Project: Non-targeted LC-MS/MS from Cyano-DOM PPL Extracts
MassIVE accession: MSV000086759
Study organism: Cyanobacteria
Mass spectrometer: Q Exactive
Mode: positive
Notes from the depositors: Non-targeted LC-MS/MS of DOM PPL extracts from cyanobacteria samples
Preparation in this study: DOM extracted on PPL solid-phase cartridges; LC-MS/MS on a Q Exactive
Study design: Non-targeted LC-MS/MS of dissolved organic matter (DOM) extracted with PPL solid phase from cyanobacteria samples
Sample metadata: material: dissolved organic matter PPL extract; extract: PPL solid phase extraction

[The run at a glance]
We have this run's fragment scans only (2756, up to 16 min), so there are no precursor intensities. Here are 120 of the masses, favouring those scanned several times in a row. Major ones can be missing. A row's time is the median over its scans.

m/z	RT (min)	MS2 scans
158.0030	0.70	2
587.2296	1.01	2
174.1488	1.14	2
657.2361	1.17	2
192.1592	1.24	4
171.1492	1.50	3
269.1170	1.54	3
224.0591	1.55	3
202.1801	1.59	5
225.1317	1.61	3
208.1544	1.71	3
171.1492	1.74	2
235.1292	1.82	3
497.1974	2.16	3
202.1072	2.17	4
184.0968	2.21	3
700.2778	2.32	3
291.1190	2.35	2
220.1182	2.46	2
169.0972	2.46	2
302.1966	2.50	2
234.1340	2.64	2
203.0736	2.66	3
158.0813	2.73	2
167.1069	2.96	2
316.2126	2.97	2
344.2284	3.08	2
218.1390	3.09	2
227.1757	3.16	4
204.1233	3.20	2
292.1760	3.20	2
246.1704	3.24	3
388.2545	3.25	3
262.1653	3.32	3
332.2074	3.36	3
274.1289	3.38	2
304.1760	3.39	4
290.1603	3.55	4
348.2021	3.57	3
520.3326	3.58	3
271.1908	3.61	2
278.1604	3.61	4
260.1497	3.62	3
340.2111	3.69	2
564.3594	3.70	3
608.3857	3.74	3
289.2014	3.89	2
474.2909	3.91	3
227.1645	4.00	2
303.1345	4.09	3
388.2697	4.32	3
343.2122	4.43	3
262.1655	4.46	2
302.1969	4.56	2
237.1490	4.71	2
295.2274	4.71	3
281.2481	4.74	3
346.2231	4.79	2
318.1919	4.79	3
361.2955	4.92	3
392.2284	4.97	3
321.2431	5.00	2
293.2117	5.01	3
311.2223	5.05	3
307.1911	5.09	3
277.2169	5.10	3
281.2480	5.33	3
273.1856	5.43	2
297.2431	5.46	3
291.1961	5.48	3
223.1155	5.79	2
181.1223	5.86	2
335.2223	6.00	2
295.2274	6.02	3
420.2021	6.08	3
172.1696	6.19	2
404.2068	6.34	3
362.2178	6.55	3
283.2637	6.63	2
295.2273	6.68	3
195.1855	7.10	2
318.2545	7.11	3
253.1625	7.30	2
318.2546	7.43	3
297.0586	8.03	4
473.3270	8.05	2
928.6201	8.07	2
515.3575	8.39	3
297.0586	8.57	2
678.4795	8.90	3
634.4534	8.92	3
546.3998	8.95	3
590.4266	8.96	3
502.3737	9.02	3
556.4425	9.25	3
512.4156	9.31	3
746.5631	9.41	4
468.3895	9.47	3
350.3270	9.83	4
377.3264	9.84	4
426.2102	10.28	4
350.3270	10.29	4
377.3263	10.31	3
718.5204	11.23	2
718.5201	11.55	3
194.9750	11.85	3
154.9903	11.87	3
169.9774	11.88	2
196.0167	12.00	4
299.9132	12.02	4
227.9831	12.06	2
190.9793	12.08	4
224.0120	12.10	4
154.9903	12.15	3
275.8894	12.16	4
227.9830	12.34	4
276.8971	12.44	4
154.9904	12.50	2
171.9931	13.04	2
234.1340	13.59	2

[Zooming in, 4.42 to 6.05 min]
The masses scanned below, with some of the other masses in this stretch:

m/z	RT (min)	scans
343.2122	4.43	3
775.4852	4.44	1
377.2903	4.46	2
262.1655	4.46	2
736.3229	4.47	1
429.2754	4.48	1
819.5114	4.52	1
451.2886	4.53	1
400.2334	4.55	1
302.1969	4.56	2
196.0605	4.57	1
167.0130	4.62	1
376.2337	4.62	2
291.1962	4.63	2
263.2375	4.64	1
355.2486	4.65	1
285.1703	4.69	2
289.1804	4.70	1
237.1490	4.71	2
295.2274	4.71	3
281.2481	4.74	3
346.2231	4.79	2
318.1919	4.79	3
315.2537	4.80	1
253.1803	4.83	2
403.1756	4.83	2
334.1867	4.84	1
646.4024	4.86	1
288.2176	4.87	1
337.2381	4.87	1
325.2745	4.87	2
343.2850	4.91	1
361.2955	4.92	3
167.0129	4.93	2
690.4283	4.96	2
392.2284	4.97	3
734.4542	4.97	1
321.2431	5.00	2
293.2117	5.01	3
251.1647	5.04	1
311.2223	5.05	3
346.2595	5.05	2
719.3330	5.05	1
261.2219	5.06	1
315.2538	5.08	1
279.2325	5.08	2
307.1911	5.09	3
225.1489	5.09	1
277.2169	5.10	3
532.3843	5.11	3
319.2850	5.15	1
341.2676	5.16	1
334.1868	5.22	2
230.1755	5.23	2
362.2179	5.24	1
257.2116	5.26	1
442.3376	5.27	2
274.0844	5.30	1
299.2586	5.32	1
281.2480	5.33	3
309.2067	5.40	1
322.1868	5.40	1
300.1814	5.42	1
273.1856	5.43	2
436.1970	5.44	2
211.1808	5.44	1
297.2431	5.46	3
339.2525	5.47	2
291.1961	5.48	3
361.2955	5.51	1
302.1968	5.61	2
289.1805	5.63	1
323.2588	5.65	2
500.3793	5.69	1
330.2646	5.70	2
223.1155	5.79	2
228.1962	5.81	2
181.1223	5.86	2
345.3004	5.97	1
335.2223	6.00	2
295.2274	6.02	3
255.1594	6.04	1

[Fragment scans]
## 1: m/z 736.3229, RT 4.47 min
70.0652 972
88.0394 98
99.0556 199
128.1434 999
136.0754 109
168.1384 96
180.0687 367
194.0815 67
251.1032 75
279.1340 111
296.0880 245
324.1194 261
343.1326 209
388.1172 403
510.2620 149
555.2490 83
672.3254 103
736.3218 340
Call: Likely formula C34H49N5O11S ([M+H]+, ion C34H50N5O11S+).
Ranked candidates for C34H49N5O11S [M+H]+: CCCCCCCC(N)C(O)C(=O)NC(Cc1ccc(O)cc1)C(=O)N(C)C(CC[S+](C)[O-])C(=O)NC(Cc1ccc(O)c([N+](=O)[O-])c1)C(=O)O (in silico) (0.14) | none of these (0.86)
Assigned peaks: 70.0652: C4H8N+ | 88.0394: C3H6NO2+ | 99.0556: C4H7N2O+ | 128.1434: C8H18N+ | 136.0754: C8H10NO+ | 168.1384: C10H18NO+ | 180.0687: C6H14NO3S+ | 194.0815: C10H12NO3+ | 251.1032: C12H15N2O4+ | 279.1340: C14H19N2O4+ | 296.0880: C12H14N3O6+ | 324.1194: C14H18N3O6+ | 736.3218: C34H50N5O11S+ precursor

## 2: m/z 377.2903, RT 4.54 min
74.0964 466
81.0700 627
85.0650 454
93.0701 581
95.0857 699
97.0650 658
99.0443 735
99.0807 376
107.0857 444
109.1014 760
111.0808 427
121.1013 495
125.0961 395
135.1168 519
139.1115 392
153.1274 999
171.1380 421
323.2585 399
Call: Best ion formula, uncertain: C20H41O6+.
Assigned peaks: 81.0700: C6H9+ | 85.0650: C5H9O+ | 93.0701: C7H9+ | 95.0857: C7H11+ | 97.0650: C6H9O+ | 99.0443: C5H7O2+ | 99.0807: C6H11O+ | 107.0857: C8H11+ | 109.1014: C8H13+ | 111.0808: C7H11O+ | 121.1013: C9H13+ | 125.0961: C8H13O+ | 135.1168: C10H15+ | 139.1115: C9H15O+ | 153.1274: C10H17O+ | 171.1380: C10H19O2+ | 323.2585: C20H35O3+

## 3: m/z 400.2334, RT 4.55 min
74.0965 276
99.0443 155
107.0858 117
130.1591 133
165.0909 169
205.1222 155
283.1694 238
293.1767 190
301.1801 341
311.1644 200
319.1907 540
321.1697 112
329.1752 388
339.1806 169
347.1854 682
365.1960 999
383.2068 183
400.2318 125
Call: The ion is C20H34NO7+. A better scan would help confirm this.
Assigned peaks: 99.0443: C5H7O2+ | 107.0858: C8H11+ | 165.0909: C10H13O2+ | 205.1222: C13H17O2+ | 283.1694: C19H23O2+ | 293.1767: C17H25O4+ | 301.1801: C19H25O3+ | 311.1644: C20H23O3+ | 319.1907: C19H27O4+ | 321.1697: C18H25O5+ | 329.1752: C20H25O4+ | 339.1806: C18H27O6+ | 347.1854: C20H27O5+ | 365.1960: C20H29O6+ | 383.2068: C20H31O7+ | 400.2318: C20H34NO7+ precursor

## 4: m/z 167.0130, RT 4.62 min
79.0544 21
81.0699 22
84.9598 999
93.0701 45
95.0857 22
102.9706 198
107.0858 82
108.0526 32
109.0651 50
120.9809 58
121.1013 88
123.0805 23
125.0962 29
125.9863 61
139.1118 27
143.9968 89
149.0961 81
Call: Reads as inorganic or metal-containing ion.

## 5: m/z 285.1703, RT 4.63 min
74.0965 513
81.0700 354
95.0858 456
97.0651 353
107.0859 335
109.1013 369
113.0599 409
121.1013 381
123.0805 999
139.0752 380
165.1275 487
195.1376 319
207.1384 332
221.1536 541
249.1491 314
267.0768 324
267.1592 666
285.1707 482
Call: Likely formula C15H24O5 ([M+H]+, ion C15H25O5+).
Ranked candidates for C15H24O5 [M+H]+: CC1CCC2C(C)C(O)OC3OCC4(C)CC1C32OO4 (0.21) | Dihydroartemisinin, CC1CCC2C(C)C(O)OC3OC4(C)CCC1C32OO4 (0.18) | CC1C(O)OC2OC3(C)CCC4(C)CCCC1C24OO3 (0.06) | CC(C=O)C1CCC(C)C2CCC3(C)OOC12C(O)O3 (0.04) | CC1CCC2C(C)(O)COC3OC4(C)CCC1C32OO4 (0.04) | none of these (0.47)
Assigned peaks: 81.0700: C6H9+ | 95.0858: C7H11+ | 97.0651: C6H9O+ | 107.0859: C8H11+ | 109.1013: C8H13+ | 113.0599: C6H9O2+ | 121.1013: C9H13+ | 123.0805: C8H11O+ | 139.0752: C8H11O2+ | 165.1275: C11H17O+ | 195.1376: C12H19O2+ | 207.1384: C13H19O2+ | 221.1536: C14H21O2+ | 249.1491: C15H21O3+ | 267.1592: C15H23O4+ | 285.1707: C15H25O5+ precursor

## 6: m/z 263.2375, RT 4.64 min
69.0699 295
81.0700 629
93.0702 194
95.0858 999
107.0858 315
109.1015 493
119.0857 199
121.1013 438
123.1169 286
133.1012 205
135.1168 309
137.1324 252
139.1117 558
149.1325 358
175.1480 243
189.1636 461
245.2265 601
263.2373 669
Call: The ion is C18H31O+.
Assigned peaks: 69.0699: C5H9+ | 81.0700: C6H9+ | 93.0702: C7H9+ | 95.0858: C7H11+ | 107.0858: C8H11+ | 109.1015: C8H13+ | 119.0857: C9H11+ | 121.1013: C9H13+ | 123.1169: C9H15+ | 133.1012: C10H13+ | 135.1168: C10H15+ | 137.1324: C10H17+ | 139.1117: C9H15O+ | 149.1325: C11H17+ | 175.1480: C13H19+ | 189.1636: C14H21+ | 245.2265: C18H29+ | 263.2373: C18H31O+ precursor

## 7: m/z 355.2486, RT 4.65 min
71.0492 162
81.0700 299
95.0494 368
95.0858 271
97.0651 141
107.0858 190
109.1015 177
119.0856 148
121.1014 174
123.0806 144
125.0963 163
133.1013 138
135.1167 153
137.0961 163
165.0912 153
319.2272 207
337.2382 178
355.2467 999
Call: The ion is C20H35O5+.
Assigned peaks: 71.0492: C4H7O+ | 81.0700: C6H9+ | 95.0494: C6H7O+ | 95.0858: C7H11+ | 97.0651: C6H9O+ | 107.0858: C8H11+ | 109.1015: C8H13+ | 119.0856: C9H11+ | 121.1014: C9H13+ | 123.0806: C8H11O+ | 125.0963: C8H13O+ | 133.1013: C10H13+ | 135.1167: C10H15+ | 137.0961: C9H13O+ | 165.0912: C10H13O2+ | 319.2272: C20H31O3+ | 337.2382: C20H33O4+ | 355.2467: C20H35O5+ precursor

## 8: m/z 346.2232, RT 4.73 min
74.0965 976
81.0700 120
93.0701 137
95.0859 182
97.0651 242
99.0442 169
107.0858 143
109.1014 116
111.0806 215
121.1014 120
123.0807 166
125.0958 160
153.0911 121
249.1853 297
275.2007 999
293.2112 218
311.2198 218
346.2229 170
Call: Best ion formula, uncertain: C17H32NO6+. A better scan would help confirm this.
Assigned peaks: 81.0700: C6H9+ | 93.0701: C7H9+ | 95.0859: C7H11+ | 97.0651: C6H9O+ | 99.0442: C5H7O2+ | 107.0858: C8H11+ | 109.1014: C8H13+ | 111.0806: C7H11O+ | 121.1014: C9H13+ | 123.0807: C8H11O+ | 125.0958: C8H13O+ | 153.0911: C9H13O2+ | 249.1853: C16H25O2+ | 346.2229: C17H32NO6+ precursor

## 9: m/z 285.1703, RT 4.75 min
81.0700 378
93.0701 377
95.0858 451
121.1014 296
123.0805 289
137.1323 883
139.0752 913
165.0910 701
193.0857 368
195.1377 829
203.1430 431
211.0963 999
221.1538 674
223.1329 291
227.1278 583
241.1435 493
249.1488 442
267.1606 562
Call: Likely formula C15H24O5 ([M+H]+, ion C15H25O5+).
Assigned peaks: 81.0700: C6H9+ | 93.0701: C7H9+ | 95.0858: C7H11+ | 121.1014: C9H13+ | 123.0805: C8H11O+ | 137.1323: C10H17+ | 139.0752: C8H11O2+ | 165.0910: C10H13O2+ | 195.1377: C12H19O2+ | 203.1430: C14H19O+ | 211.0963: C11H15O4+ | 221.1538: C14H21O2+ | 223.1329: C13H19O3+ | 227.1278: C12H19O4+ | 241.1435: C13H21O4+ | 249.1488: C15H21O3+ | 267.1606: C15H23O4+

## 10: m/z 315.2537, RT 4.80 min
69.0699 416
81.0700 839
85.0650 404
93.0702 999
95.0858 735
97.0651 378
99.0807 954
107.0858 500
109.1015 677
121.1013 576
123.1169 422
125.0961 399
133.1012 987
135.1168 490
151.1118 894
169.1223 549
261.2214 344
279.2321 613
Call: The ion is C18H35O4+.
Assigned peaks: 69.0699: C5H9+ | 81.0700: C6H9+ | 85.0650: C5H9O+ | 93.0702: C7H9+ | 95.0858: C7H11+ | 97.0651: C6H9O+ | 99.0807: C6H11O+ | 107.0858: C8H11+ | 109.1015: C8H13+ | 121.1013: C9H13+ | 123.1169: C9H15+ | 125.0961: C8H13O+ | 133.1012: C10H13+ | 135.1168: C10H15+ | 151.1118: C10H15O+ | 169.1223: C10H17O2+ | 261.2214: C18H29O+ | 279.2321: C18H31O2+

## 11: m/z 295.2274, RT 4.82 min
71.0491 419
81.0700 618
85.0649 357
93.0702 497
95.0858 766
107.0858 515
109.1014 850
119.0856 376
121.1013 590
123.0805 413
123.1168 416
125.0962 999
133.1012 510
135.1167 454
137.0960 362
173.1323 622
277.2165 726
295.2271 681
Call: Level 3: related to the [M+H]+ ion of 1-methyl-4-(6-methylhept-5-en-2-yl)-2,3-dioxabicyclo[2.2.2]oct-5-ene, CC(C)=CCCC(C)C12C=CC(C)(CC1)OO2, with +C3H6O (+58.0419 Da). Formula C18H30O3, [M+H]+. The scaffold is a hypothesis.
Assigned peaks: 71.0491: C4H7O+ | 81.0700: C6H9+ | 85.0649: C5H9O+ | 93.0702: C7H9+ | 95.0858: C7H11+ | 107.0858: C8H11+ | 109.1014: C8H13+ | 119.0856: C9H11+ | 121.1013: C9H13+ | 123.0805: C8H11O+ | 123.1168: C9H15+ | 125.0962: C8H13O+ | 133.1012: C10H13+ | 135.1167: C10H15+ | 137.0960: C9H13O+ | 277.2165: C18H29O2+ | 295.2271: C18H31O3+ precursor

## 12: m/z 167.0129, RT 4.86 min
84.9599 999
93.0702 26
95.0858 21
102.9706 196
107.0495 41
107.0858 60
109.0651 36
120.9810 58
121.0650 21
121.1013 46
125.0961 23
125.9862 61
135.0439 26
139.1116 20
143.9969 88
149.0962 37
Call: Reads as inorganic or metal-containing ion.

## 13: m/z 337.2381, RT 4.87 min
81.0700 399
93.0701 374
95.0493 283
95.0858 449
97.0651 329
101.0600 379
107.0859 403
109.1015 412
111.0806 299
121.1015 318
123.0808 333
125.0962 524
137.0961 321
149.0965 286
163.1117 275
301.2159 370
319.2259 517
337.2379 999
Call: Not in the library, but it fragments like FA 18:4;O offset by +44.0262 = +C2H4O. Formula C20H32O4, [M+H]+. Treat the relationship as a lead only.
Assigned peaks: 81.0700: C6H9+ | 93.0701: C7H9+ | 95.0493: C6H7O+ | 95.0858: C7H11+ | 97.0651: C6H9O+ | 107.0859: C8H11+ | 109.1015: C8H13+ | 111.0806: C7H11O+ | 121.1015: C9H13+ | 123.0808: C8H11O+ | 125.0962: C8H13O+ | 137.0961: C9H13O+ | 149.0965: C10H13O+ | 163.1117: C11H15O+ | 301.2159: C20H29O2+ | 319.2259: C20H31O3+ | 337.2379: C20H33O4+ precursor

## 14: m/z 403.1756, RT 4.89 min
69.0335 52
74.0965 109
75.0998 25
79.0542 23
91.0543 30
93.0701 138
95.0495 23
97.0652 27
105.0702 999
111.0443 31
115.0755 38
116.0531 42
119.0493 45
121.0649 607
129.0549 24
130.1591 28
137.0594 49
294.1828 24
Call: Likely formula C22H26O7 ([M+H]+, ion C22H27O7+).
Assigned peaks: 69.0335: C4H5O+ | 93.0701: C7H9+ | 105.0702: C8H9+ | 119.0493: C8H7O+ | 121.0649: C8H9O+ | 137.0594: C8H9O2+

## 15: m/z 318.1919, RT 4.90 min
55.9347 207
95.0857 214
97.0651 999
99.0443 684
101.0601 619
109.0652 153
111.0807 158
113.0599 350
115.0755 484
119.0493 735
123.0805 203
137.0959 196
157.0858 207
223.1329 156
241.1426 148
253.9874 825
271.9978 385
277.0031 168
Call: Best ion formula, uncertain: C15H28NO6+.
Assigned peaks: 95.0857: C7H11+ | 97.0651: C6H9O+ | 99.0443: C5H7O2+ | 101.0601: C5H9O2+ | 109.0652: C7H9O+ | 111.0807: C7H11O+ | 113.0599: C6H9O2+ | 115.0755: C6H11O2+ | 119.0493: C8H7O+ | 123.0805: C8H11O+ | 137.0959: C9H13O+ | 157.0858: C8H13O3+ | 223.1329: C13H19O3+ | 241.1426: C13H21O4+

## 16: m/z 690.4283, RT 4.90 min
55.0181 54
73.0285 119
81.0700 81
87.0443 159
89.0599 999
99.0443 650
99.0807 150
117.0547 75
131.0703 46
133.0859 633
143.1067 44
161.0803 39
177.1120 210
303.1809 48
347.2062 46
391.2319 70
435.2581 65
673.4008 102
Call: Likely formula C31H60O15 ([M+NH4]+, ion C31H64NO15+).
Ranked candidates for C31H60O15 [M+NH4]+: C#CCOCCOCCOCCOCCOCCOCCOCCOCCOCCOCCOCCOCCOCCOCCO (0.19) | C=CC(=O)OCCOCCOCCOCCOCCOCCOCCOCCOCCOCCOCCOCCOCCOCC (0.06) | none of these (0.75)
Assigned peaks: 55.0181: C3H3O+ | 73.0285: C3H5O2+ | 81.0700: C6H9+ | 87.0443: C4H7O2+ | 89.0599: C4H9O2+ | 99.0443: C5H7O2+ | 99.0807: C6H11O+ | 117.0547: C5H9O3+ | 131.0703: C6H11O3+ | 133.0859: C6H13O3+ | 143.1067: C8H15O2+ | 177.1120: C8H17O4+ | 303.1809: C15H27O6+ | 347.2062: C17H31O7+ | 673.4008: C31H61O15+

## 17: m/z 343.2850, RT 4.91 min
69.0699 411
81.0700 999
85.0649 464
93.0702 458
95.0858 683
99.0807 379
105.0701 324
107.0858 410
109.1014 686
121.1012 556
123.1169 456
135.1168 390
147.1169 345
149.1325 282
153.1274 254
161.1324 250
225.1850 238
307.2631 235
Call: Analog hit: FA 20:2 | [M+H]+ | delta +34.0055 | +H2O2. Ion C20H39O4+, neutral C20H38O4. The formula is firmer than the structure.
Assigned peaks: 81.0700: C6H9+ | 85.0649: C5H9O+ | 93.0702: C7H9+ | 95.0858: C7H11+ | 99.0807: C6H11O+ | 105.0701: C8H9+ | 107.0858: C8H11+ | 109.1014: C8H13+ | 121.1012: C9H13+ | 123.1169: C9H15+ | 135.1168: C10H15+ | 147.1169: C11H15+ | 149.1325: C11H17+ | 161.1324: C12H17+ | 225.1850: C14H25O2+ | 307.2631: C20H35O2+

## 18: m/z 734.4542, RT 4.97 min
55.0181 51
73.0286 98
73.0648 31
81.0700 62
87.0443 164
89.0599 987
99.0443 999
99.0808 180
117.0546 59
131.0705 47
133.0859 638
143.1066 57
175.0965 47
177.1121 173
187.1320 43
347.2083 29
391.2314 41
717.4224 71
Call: Likely formula C33H64O16 ([M+NH4]+, ion C33H68NO16+).
Assigned peaks: 55.0181: C3H3O+ | 73.0286: C3H5O2+ | 81.0700: C6H9+ | 87.0443: C4H7O2+ | 89.0599: C4H9O2+ | 99.0443: C5H7O2+ | 99.0808: C6H11O+ | 117.0546: C5H9O3+ | 131.0705: C6H11O3+ | 133.0859: C6H13O3+ | 143.1066: C8H15O2+ | 175.0965: C8H15O4+ | 177.1121: C8H17O4+ | 187.1320: C10H19O3+ | 391.2314: C19H35O8+ | 717.4224: C33H65O16+

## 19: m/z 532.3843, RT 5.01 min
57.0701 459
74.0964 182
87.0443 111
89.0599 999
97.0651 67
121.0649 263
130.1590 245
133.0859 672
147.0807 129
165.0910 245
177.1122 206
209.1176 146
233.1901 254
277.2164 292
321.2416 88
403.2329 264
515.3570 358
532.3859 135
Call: Best ion formula, uncertain: C28H54NO8+.
Assigned peaks: 57.0701: C4H9+ | 87.0443: C4H7O2+ | 97.0651: C6H9O+ | 121.0649: C8H9O+ | 147.0807: C10H11O+ | 165.0910: C10H13O2+ | 209.1176: C12H17O3+ | 233.1901: C16H25O+ | 277.2164: C18H29O2+ | 403.2329: C20H35O8+ | 515.3570: C28H51O8+ | 532.3859: C28H54NO8+ precursor

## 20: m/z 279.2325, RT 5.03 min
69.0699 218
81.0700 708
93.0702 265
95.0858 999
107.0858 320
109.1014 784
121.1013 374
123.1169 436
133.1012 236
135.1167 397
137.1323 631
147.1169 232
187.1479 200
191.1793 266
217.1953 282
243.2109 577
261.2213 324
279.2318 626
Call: [M+H]+ of C18H30O2. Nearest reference: FA 18:3; the fit is partial.
Assigned peaks: 69.0699: C5H9+ | 81.0700: C6H9+ | 93.0702: C7H9+ | 95.0858: C7H11+ | 107.0858: C8H11+ | 109.1014: C8H13+ | 121.1013: C9H13+ | 123.1169: C9H15+ | 133.1012: C10H13+ | 135.1167: C10H15+ | 137.1323: C10H17+ | 147.1169: C11H15+ | 243.2109: C18H27+ | 261.2213: C18H29O+ | 279.2318: C18H31O2+ precursor

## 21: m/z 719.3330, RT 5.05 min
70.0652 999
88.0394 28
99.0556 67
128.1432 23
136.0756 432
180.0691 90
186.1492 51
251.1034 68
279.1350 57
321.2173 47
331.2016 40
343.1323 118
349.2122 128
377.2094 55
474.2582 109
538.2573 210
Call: Likely formula C35H50N4O10S ([M+H]+, ion C35H51N4O10S+).
Assigned peaks: 70.0652: C4H8N+ | 99.0556: C4H7N2O+ | 136.0756: C8H10NO+ | 180.0691: C6H14NO3S+ | 186.1492: C10H20NO2+ | 251.1034: C12H15N2O4+ | 279.1350: C14H19N2O4+ | 321.2173: C18H29N2O3+ | 349.2122: C19H29N2O4+

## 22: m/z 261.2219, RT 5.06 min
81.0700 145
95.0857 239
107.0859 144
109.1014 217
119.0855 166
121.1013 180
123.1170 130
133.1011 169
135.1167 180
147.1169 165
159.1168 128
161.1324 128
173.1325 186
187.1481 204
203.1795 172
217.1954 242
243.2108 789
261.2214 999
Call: Appears at about the same time as scan 20, and the two masses fit one molecule, C18H30O2, as [M+H]+ there and [M+H-H2O]+ here. That would make the ion C18H29O+.
Assigned peaks: 81.0700: C6H9+ | 95.0857: C7H11+ | 107.0859: C8H11+ | 109.1014: C8H13+ | 119.0855: C9H11+ | 121.1013: C9H13+ | 123.1170: C9H15+ | 133.1011: C10H13+ | 135.1167: C10H15+ | 147.1169: C11H15+ | 159.1168: C12H15+ | 161.1324: C12H17+ | 173.1325: C13H17+ | 187.1481: C14H19+ | 203.1795: C15H23+ | 217.1954: C16H25+ | 243.2108: C18H27+ | 261.2214: C18H29O+ precursor

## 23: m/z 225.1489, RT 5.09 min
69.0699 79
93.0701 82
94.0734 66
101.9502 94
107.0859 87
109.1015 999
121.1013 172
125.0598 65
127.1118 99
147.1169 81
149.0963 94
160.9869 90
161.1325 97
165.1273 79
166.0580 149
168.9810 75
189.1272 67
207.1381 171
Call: Likely formula C13H20O3 ([M+H]+, ion C13H21O3+).
Assigned peaks: 69.0699: C5H9+ | 93.0701: C7H9+ | 107.0859: C8H11+ | 109.1015: C8H13+ | 121.1013: C9H13+ | 125.0598: C7H9O2+ | 127.1118: C8H15O+ | 147.1169: C11H15+ | 149.0963: C10H13O+ | 161.1325: C12H17+ | 165.1273: C11H17O+ | 189.1272: C13H17O+ | 207.1381: C13H19O2+

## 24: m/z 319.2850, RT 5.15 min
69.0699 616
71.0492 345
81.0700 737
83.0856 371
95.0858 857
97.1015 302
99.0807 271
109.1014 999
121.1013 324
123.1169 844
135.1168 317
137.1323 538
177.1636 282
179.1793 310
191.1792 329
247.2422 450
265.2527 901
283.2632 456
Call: Likely formula C18H38O4 ([M+H]+, ion C18H39O4+).
Assigned peaks: 69.0699: C5H9+ | 71.0492: C4H7O+ | 81.0700: C6H9+ | 83.0856: C6H11+ | 95.0858: C7H11+ | 97.1015: C7H13+ | 99.0807: C6H11O+ | 109.1014: C8H13+ | 121.1013: C9H13+ | 123.1169: C9H15+ | 135.1168: C10H15+ | 137.1323: C10H17+ | 247.2422: C18H31+ | 265.2527: C18H33O+ | 283.2632: C18H35O2+

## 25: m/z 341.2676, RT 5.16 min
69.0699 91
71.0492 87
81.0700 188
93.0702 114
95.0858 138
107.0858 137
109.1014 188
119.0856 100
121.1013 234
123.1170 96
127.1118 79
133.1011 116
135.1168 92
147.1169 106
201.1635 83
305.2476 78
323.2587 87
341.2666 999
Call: Comes out with scan 24, and the two masses fit one molecule, C18H38O4, as [M+H]+ there and [M+Na]+ here. Without that clue: The ion is C20H37O4+.
Assigned peaks: 69.0699: C5H9+ | 71.0492: C4H7O+ | 81.0700: C6H9+ | 93.0702: C7H9+ | 95.0858: C7H11+ | 107.0858: C8H11+ | 109.1014: C8H13+ | 119.0856: C9H11+ | 121.1013: C9H13+ | 123.1170: C9H15+ | 127.1118: C8H15O+ | 133.1011: C10H13+ | 135.1168: C10H15+ | 147.1169: C11H15+ | 305.2476: C20H33O2+ | 323.2587: C20H35O3+ | 341.2666: C20H37O4+ precursor

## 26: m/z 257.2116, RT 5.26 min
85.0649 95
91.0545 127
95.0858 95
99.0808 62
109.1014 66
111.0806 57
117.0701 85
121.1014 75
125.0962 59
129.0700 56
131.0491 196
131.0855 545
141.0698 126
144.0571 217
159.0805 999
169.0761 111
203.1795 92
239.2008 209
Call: The ion is C15H29O3+. Some main peaks are unassigned, so the spectrum may be mixed.

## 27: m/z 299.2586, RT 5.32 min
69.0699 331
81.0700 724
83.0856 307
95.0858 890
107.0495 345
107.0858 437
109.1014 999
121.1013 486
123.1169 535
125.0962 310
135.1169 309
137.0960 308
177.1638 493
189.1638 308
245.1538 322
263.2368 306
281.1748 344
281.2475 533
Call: The ion is C18H35O3+.
Assigned peaks: 69.0699: C5H9+ | 81.0700: C6H9+ | 83.0856: C6H11+ | 95.0858: C7H11+ | 107.0495: C7H7O+ | 107.0858: C8H11+ | 109.1014: C8H13+ | 121.1013: C9H13+ | 123.1169: C9H15+ | 125.0962: C8H13O+ | 135.1169: C10H15+ | 137.0960: C9H13O+ | 263.2368: C18H31O+ | 281.2475: C18H33O2+

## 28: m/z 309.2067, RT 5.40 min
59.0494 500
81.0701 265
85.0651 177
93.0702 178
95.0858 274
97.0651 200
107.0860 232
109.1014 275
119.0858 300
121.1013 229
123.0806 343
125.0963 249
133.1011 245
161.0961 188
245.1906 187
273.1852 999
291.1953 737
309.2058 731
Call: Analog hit: FA 18:2;O3 | [M+H-2H2O]+ | delta +15.9949 | +O. Ion formula C18H29O4+. The link is tentative.
Assigned peaks: 81.0701: C6H9+ | 85.0651: C5H9O+ | 93.0702: C7H9+ | 95.0858: C7H11+ | 97.0651: C6H9O+ | 107.0860: C8H11+ | 109.1014: C8H13+ | 119.0858: C9H11+ | 121.1013: C9H13+ | 123.0806: C8H11O+ | 125.0963: C8H13O+ | 133.1011: C10H13+ | 161.0961: C11H13O+ | 245.1906: C17H25O+ | 273.1852: C18H25O2+ | 291.1953: C18H27O3+ | 309.2058: C18H29O4+ precursor

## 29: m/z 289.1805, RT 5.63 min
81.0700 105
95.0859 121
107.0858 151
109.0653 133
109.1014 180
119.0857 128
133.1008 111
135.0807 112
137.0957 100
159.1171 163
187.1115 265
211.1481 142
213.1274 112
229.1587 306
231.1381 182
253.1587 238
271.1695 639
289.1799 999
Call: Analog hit: medrysone | CC(=O)C1CCC2C3CC(C)=C4CC(=O)CCC4(C)C3C(O)CC12C | [M+H]+ | delta -56.0626 | -C4H8. That gives C18H24O3 ([M+H]+). The formula is firmer than the structure.
Assigned peaks: 81.0700: C6H9+ | 95.0859: C7H11+ | 107.0858: C8H11+ | 109.1014: C8H13+ | 119.0857: C9H11+ | 133.1008: C10H13+ | 135.0807: C9H11O+ | 137.0957: C9H13O+ | 159.1171: C12H15+ | 187.1115: C13H15O+ | 211.1481: C16H19+ | 213.1274: C15H17O+ | 229.1587: C16H21O+ | 253.1587: C18H21O+ | 271.1695: C18H23O2+ | 289.1799: C18H25O3+ precursor

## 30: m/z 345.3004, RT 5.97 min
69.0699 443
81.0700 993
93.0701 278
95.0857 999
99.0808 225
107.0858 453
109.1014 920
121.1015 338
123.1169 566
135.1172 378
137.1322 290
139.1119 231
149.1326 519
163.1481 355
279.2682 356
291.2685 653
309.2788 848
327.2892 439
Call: Likely formula C20H40O4 ([M+H]+, ion C20H41O4+).
Assigned peaks: 69.0699: C5H9+ | 81.0700: C6H9+ | 93.0701: C7H9+ | 95.0857: C7H11+ | 99.0808: C6H11O+ | 107.0858: C8H11+ | 109.1014: C8H13+ | 121.1015: C9H13+ | 123.1169: C9H15+ | 135.1172: C10H15+ | 137.1322: C10H17+ | 139.1119: C9H15O+ | 149.1326: C11H17+ | 163.1481: C12H19+ | 279.2682: C19H35O+ | 291.2685: C20H35O+ | 309.2788: C20H37O2+ | 327.2892: C20H39O3+

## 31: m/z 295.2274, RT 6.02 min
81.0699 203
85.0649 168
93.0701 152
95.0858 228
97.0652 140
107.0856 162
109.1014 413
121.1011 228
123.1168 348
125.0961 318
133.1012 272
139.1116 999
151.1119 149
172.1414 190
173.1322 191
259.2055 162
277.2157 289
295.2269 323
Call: The ion is C18H31O3+.
Assigned peaks: 81.0699: C6H9+ | 85.0649: C5H9O+ | 93.0701: C7H9+ | 95.0858: C7H11+ | 97.0652: C6H9O+ | 107.0856: C8H11+ | 109.1014: C8H13+ | 121.1011: C9H13+ | 123.1168: C9H15+ | 125.0961: C8H13O+ | 133.1012: C10H13+ | 139.1116: C9H15O+ | 151.1119: C10H15O+ | 259.2055: C18H27O+ | 277.2157: C18H29O2+ | 295.2269: C18H31O3+ precursor

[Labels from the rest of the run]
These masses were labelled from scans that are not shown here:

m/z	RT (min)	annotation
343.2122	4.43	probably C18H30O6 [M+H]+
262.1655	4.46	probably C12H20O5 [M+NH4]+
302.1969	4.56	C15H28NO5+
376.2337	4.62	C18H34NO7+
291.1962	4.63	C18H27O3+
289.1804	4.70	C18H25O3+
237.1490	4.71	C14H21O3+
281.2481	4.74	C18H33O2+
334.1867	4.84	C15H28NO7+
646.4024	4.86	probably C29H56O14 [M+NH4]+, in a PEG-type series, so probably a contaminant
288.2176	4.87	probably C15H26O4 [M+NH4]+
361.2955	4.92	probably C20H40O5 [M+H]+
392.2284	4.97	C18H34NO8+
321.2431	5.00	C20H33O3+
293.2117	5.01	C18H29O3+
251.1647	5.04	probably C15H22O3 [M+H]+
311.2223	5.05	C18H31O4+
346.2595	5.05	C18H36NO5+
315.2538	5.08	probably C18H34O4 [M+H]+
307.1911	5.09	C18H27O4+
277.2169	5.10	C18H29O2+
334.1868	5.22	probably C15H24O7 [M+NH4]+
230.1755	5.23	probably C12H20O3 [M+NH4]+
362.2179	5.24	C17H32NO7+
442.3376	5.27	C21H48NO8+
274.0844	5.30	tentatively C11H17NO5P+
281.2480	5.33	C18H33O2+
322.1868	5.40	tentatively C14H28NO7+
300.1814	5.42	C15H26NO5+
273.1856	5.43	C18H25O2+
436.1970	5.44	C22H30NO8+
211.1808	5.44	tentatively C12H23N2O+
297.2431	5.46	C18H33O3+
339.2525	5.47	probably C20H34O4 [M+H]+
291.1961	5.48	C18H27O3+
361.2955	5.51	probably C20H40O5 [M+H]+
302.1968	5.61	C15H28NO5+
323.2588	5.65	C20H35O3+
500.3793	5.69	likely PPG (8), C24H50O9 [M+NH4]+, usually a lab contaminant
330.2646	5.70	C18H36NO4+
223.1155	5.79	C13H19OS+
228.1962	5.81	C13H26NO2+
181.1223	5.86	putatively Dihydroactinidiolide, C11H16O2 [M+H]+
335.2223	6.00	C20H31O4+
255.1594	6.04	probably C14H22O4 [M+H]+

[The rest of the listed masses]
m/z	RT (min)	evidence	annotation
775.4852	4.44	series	likely an ethoxylated polymer, one of a series 44.026 Da apart in neutral mass
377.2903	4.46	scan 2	tentatively C20H41O6+
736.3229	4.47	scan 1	probably C34H49N5O11S [M+H]+
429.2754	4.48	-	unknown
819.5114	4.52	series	likely an ethoxylated polymer, one of a series 44.026 Da apart in neutral mass
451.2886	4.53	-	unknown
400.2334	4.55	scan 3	probably C20H34NO7+
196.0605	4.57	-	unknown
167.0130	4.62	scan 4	probably an inorganic or metal-containing ion
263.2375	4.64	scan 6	C18H31O+
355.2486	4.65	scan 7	C20H35O5+
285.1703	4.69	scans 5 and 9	probably C15H24O5 [M+H]+
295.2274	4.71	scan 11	probably C18H30O3 [M+H]+
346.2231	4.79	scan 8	tentatively C17H32NO6+
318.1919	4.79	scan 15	tentatively C15H28NO6+
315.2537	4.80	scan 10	C18H35O4+
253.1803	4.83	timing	probably [M+H-H2O]+ of the molecule that gives 288.2176 (C15H26O4)
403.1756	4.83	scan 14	probably C22H26O7 [M+H]+
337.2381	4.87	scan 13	probably C20H32O4 [M+H]+
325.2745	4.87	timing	probably [M+H-2H2O]+ of the molecule that gives 361.2955 (C20H40O5)
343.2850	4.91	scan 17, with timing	probably [M+H-H2O]+ of the molecule that gives 361.2955 (C20H40O5)
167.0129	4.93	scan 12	probably an inorganic or metal-containing ion
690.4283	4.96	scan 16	probably C31H60O15 [M+NH4]+, in a PEG-type series, so probably a contaminant
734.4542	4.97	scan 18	probably C33H64O16 [M+NH4]+, in a PEG-type series, so probably a contaminant
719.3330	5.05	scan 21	probably C35H50N4O10S [M+H]+
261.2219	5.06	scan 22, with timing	probably [M+H-H2O]+ of the molecule that gives 279.2325 (tentatively FA 18:3 or an isomer)
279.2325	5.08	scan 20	tentatively FA 18:3 or an isomer, C18H30O2 [M+H]+
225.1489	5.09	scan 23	probably C13H20O3 [M+H]+
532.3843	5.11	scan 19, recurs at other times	tentatively C28H54NO8+ (perhaps background, or a peak's tail)
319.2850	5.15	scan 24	probably C18H38O4 [M+H]+
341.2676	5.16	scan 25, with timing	C20H37O4+, though it may just be [M+Na]+ of the molecule that gives 319.2850 (C18H38O4)
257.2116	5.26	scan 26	probably C15H29O3+ (the spectrum may be mixed)
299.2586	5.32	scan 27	C18H35O3+
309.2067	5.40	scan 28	C18H29O4+
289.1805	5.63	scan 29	probably C18H24O3 [M+H]+
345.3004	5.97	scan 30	probably C20H40O4 [M+H]+
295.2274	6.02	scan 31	C18H31O3+

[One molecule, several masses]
- At 4.87 min, 2 masses probably come from one molecule, C15H26O4: 288.2176 [M+NH4]+ and 253.1803 [M+H-H2O]+.
- At 4.92 min, 3 masses probably come from one molecule, C20H40O5: 361.2955 [M+H]+, 343.2850 [M+H-H2O]+ and 325.2745 [M+H-2H2O]+.
- At 5.08 min, 2 masses probably come from one molecule, tentatively FA 18:3 or an isomer (C18H30O2): 279.2325 [M+H]+ and 261.2219 [M+H-H2O]+.